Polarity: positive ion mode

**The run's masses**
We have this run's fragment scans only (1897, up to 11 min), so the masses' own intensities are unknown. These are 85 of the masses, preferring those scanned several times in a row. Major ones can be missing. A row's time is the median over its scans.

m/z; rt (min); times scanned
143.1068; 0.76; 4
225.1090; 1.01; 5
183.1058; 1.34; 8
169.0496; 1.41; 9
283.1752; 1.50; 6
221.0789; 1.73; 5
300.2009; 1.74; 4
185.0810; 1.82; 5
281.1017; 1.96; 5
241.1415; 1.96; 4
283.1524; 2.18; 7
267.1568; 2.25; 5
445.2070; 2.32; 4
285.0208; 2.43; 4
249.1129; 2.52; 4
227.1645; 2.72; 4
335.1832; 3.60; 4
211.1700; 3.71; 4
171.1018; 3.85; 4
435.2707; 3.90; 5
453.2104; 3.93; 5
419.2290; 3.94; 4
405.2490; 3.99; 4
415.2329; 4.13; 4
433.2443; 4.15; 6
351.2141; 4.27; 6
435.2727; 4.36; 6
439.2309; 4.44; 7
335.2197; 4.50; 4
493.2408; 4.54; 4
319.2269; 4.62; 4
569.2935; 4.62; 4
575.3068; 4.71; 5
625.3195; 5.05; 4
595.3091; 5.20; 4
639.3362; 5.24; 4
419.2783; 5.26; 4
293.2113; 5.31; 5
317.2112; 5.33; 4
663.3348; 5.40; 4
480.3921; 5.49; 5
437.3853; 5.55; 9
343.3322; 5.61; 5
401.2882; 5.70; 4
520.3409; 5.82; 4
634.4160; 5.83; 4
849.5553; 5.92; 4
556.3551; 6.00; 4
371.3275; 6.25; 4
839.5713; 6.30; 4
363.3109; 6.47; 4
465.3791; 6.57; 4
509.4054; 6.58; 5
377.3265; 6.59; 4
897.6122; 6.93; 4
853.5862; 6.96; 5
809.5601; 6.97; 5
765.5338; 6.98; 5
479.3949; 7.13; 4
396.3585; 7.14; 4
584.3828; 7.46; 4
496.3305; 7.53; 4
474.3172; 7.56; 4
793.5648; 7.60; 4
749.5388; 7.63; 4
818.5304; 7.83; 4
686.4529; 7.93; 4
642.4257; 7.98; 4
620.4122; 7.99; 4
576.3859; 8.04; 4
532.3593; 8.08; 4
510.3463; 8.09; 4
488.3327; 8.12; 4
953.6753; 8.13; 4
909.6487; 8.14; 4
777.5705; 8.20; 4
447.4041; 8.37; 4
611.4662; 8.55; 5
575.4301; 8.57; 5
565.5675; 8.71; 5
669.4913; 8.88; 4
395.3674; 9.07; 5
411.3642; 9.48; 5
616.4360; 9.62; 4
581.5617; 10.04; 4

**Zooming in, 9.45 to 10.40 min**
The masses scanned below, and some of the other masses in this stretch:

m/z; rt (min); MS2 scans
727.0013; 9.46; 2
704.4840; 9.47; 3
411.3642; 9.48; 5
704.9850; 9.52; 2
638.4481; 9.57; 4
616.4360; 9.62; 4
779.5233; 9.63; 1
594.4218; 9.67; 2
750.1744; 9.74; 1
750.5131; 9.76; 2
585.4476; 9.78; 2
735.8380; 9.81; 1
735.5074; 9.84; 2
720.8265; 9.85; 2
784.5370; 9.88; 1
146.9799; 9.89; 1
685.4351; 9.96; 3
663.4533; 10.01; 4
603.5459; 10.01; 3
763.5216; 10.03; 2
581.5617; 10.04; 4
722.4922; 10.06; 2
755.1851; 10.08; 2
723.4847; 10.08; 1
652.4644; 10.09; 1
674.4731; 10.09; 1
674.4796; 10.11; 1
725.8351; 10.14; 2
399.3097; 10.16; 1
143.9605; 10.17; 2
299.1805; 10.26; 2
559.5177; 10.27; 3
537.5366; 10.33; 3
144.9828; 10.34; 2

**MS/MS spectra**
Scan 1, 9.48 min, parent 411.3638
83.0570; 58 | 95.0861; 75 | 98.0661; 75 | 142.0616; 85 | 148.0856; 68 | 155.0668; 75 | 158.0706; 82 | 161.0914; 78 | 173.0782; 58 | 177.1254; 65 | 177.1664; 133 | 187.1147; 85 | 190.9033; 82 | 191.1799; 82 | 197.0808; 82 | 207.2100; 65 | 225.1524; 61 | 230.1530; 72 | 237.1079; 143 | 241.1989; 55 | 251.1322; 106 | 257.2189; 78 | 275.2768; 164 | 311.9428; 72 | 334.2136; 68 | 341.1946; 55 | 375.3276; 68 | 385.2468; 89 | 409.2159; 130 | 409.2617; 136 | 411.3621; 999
Tentative composition C29H47O+. This scan alone may not settle the call.

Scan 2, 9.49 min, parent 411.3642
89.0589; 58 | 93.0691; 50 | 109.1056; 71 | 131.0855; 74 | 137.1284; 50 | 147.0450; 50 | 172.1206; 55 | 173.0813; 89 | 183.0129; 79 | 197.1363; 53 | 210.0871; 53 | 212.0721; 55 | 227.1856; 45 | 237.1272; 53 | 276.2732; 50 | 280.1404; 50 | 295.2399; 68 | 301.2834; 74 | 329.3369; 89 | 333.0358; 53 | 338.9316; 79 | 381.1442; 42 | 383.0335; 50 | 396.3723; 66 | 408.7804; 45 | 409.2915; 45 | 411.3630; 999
Tentative composition C29H47O+. This scan alone may not settle the call.

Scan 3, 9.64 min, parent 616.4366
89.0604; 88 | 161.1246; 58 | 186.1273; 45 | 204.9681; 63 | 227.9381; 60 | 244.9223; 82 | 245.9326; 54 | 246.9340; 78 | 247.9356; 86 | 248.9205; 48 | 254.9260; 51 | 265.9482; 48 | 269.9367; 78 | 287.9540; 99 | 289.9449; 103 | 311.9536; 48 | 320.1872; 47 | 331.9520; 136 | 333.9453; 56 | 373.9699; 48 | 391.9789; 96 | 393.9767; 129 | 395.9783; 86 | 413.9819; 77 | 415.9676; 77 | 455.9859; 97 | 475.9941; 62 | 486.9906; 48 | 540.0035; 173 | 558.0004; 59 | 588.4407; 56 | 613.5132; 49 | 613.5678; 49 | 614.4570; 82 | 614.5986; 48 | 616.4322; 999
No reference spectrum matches. No formula scored well. Precursor loses CO to 588.4407.

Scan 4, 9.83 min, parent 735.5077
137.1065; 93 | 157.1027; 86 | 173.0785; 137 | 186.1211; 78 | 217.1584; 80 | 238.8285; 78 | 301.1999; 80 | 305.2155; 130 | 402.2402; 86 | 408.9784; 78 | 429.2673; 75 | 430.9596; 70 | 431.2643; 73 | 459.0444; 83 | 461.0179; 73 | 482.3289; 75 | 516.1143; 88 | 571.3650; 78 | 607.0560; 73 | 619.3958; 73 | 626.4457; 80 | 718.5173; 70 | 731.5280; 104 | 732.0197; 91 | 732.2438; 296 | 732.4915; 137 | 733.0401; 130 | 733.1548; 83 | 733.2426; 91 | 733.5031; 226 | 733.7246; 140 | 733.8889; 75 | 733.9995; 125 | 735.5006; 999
Tentative composition C42H71O10+. This scan alone may not settle the call.

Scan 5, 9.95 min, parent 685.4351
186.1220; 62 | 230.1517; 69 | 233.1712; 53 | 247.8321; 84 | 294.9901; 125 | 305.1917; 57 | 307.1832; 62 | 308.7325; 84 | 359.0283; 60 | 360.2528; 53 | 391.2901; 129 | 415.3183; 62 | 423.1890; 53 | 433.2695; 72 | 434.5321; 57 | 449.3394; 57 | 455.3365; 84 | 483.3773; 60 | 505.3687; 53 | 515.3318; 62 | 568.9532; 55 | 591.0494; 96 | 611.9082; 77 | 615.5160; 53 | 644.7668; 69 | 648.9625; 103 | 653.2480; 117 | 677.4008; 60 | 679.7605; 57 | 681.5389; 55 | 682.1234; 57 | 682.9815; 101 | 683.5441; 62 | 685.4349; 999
Composition C42H63NaO4P+; not identified further. Another ion of the same compound would help confirm this.

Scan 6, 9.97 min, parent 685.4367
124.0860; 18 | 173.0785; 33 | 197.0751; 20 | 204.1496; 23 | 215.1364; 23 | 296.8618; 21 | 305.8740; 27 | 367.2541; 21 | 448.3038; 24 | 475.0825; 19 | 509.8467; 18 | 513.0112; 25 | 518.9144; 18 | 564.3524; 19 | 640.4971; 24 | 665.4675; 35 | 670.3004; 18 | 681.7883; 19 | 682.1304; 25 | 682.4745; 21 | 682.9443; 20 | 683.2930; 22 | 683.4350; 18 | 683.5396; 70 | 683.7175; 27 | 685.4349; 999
Tentative composition C42H63NaO4P+. Another ion of the same compound would help confirm this.

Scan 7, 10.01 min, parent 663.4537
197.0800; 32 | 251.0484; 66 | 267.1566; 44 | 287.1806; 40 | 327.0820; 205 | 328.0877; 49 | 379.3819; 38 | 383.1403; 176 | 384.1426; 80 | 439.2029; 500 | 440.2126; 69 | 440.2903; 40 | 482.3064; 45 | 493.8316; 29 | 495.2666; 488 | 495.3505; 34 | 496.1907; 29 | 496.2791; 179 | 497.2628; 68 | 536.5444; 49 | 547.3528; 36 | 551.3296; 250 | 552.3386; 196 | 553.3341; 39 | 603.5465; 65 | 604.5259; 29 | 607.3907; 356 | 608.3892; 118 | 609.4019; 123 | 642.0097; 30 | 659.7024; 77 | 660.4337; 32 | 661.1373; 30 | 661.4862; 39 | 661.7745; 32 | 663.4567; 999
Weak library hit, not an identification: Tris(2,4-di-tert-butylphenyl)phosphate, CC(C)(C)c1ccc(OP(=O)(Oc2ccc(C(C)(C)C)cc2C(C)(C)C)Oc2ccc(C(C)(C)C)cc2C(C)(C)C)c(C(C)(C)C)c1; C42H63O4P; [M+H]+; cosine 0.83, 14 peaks. No formula scored well. Precursor loses C4H8 to 607.3907.

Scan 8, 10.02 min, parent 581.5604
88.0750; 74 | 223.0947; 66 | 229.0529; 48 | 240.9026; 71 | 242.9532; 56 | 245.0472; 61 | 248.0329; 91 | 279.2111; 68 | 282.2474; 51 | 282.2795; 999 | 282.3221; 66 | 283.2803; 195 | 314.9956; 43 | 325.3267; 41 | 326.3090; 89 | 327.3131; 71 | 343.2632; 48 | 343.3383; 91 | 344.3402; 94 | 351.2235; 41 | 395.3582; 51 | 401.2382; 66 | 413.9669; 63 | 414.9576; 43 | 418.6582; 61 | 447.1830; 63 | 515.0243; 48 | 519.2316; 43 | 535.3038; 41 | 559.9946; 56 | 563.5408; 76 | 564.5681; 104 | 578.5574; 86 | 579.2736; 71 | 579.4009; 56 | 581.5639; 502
Tentative composition C36H73N2O3+. Estimated probability 0.59.
Peak formulas, by exact mass: m/z 581.5639 C36H73N2O3+ (precursor); m/z 282.2795 C18H36NO+; m/z 88.0750 C4H10NO+

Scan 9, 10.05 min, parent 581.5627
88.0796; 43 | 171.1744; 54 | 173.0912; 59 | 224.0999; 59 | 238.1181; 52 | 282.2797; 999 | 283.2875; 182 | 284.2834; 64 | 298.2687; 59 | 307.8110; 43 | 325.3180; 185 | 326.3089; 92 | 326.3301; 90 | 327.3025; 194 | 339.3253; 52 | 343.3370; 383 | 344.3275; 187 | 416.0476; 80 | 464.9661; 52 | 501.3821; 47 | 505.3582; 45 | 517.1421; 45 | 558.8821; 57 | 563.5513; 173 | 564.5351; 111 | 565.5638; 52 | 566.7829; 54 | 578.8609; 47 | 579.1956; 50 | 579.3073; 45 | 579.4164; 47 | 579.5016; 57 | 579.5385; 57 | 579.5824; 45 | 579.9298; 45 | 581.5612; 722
Tentative composition C36H73N2O3+. Estimated probability 0.61.
Peak formulas, by exact mass: m/z 581.5612 C36H73N2O3+ (precursor); m/z 564.5351 C36H70NO3+; m/z 563.5513 C36H71N2O2+; m/z 339.3253 C22H43O2+; m/z 282.2797 C18H36NO+; m/z 173.0912 C7H13N2O3+; m/z 171.1744 C11H23O+

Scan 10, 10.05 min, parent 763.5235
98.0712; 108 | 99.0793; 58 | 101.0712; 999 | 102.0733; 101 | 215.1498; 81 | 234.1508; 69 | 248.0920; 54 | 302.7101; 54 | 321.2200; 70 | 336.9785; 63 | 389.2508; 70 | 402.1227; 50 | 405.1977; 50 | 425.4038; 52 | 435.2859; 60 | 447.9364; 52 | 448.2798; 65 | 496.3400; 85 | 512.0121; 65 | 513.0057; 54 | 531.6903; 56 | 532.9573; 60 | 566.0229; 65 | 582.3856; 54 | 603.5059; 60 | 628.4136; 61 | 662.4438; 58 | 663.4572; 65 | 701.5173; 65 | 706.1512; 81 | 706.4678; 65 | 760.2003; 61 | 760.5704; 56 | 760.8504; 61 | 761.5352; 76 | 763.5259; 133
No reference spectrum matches. No formula scored well. Small ions: 101.0712 C4H9N2O+, 98.0712 C4H8N3+.

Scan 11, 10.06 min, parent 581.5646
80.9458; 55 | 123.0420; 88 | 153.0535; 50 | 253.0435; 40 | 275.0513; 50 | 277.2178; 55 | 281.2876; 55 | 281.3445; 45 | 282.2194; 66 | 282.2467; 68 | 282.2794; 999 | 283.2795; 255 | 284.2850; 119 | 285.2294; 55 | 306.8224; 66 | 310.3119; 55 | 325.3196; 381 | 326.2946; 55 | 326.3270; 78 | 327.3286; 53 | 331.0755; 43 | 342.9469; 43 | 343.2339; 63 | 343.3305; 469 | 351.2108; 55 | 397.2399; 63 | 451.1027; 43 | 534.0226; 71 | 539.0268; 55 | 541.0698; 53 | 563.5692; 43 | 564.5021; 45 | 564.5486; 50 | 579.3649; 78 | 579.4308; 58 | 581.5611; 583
Tentative composition C36H73N2O3+. This scan alone may not settle the call. Estimated probability 0.79.
Peak formulas, by exact mass: m/z 581.5611 C36H73N2O3+ (precursor); m/z 343.3305 C20H43N2O2+; m/z 325.3196 C20H41N2O+; m/z 282.2794 C18H36NO+; m/z 153.0535 C8H9O3+

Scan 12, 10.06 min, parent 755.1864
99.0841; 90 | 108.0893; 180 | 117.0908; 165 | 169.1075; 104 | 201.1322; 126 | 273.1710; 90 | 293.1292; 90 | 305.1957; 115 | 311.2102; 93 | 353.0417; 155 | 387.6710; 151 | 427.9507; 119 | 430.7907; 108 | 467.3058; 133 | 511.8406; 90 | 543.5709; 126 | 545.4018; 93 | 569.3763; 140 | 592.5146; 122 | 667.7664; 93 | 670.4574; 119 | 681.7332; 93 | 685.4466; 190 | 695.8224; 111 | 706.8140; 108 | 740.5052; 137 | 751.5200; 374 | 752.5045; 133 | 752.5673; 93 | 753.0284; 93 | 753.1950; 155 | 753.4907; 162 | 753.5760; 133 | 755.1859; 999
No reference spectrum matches. No formula scored well. Small ions: 169.1075 C7H13N4O+, 117.0908 C6H13O2+.

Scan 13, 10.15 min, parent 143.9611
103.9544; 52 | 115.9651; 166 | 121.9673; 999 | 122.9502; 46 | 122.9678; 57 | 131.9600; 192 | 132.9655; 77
Likely inorganic or metal-containing ion. This scan alone may not settle the call. Estimated probability 0.72.

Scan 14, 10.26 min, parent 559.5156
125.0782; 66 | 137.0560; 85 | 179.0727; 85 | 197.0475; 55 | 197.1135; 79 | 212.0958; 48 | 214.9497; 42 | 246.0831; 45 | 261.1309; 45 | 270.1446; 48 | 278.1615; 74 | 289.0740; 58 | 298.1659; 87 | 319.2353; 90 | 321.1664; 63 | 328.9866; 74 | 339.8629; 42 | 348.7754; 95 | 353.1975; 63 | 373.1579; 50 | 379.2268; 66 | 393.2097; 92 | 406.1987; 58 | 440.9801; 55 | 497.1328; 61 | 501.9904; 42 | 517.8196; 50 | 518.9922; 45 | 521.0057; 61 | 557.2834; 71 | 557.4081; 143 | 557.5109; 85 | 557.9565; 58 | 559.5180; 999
Composition C34H68N2NaO2+; not identified further. Another ion of the same compound would help confirm this.

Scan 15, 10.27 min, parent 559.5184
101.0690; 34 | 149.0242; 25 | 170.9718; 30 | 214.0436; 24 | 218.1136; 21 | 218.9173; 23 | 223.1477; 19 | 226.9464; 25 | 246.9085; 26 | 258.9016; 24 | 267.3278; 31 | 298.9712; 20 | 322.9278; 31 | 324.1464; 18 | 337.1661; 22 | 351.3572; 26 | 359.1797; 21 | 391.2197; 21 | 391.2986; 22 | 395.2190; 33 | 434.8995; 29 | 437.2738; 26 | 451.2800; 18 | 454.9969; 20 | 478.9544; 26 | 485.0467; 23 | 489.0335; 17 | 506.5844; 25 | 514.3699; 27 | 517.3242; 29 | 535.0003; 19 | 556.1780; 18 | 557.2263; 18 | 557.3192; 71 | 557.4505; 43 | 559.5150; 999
Tentative composition C34H68N2NaO2+. Another ion of the same compound would help confirm this.

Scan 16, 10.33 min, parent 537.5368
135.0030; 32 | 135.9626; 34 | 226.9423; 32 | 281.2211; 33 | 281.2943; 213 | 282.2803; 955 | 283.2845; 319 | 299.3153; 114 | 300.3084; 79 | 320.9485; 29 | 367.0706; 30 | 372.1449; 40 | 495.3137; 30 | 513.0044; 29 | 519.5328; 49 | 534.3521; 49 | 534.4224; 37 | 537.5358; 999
Composition C34H69N2O2+; not identified further. This scan alone may not settle the call.

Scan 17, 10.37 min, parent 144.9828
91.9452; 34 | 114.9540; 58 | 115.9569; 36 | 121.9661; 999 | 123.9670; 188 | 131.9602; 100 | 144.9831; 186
Likely inorganic or metal-containing ion. Estimated probability 0.80.

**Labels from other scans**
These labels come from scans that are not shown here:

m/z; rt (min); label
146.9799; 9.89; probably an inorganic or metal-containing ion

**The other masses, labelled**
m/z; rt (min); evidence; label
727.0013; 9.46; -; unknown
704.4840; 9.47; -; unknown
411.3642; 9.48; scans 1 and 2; tentatively C29H47O+
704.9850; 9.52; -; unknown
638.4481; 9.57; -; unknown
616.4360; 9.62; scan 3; unknown
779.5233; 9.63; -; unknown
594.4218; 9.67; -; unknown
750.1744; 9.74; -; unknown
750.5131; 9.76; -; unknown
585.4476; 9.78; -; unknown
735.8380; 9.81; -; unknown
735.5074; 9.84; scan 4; tentatively C42H71O10+
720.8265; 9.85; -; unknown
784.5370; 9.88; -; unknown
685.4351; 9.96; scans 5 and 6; probably C42H63NaO4P+
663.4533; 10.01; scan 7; unknown
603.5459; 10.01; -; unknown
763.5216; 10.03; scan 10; unknown
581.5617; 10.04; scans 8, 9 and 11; tentatively C36H73N2O3+
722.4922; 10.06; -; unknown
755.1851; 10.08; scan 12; unknown
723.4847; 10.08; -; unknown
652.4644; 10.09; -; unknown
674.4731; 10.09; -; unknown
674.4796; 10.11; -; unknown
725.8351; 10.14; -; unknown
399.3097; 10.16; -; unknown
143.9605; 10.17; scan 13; probably an inorganic or metal-containing ion
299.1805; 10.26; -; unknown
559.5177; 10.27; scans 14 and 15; probably C34H68N2NaO2+
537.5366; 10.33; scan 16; probably C34H69N2O2+
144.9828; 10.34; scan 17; probably an inorganic or metal-containing ion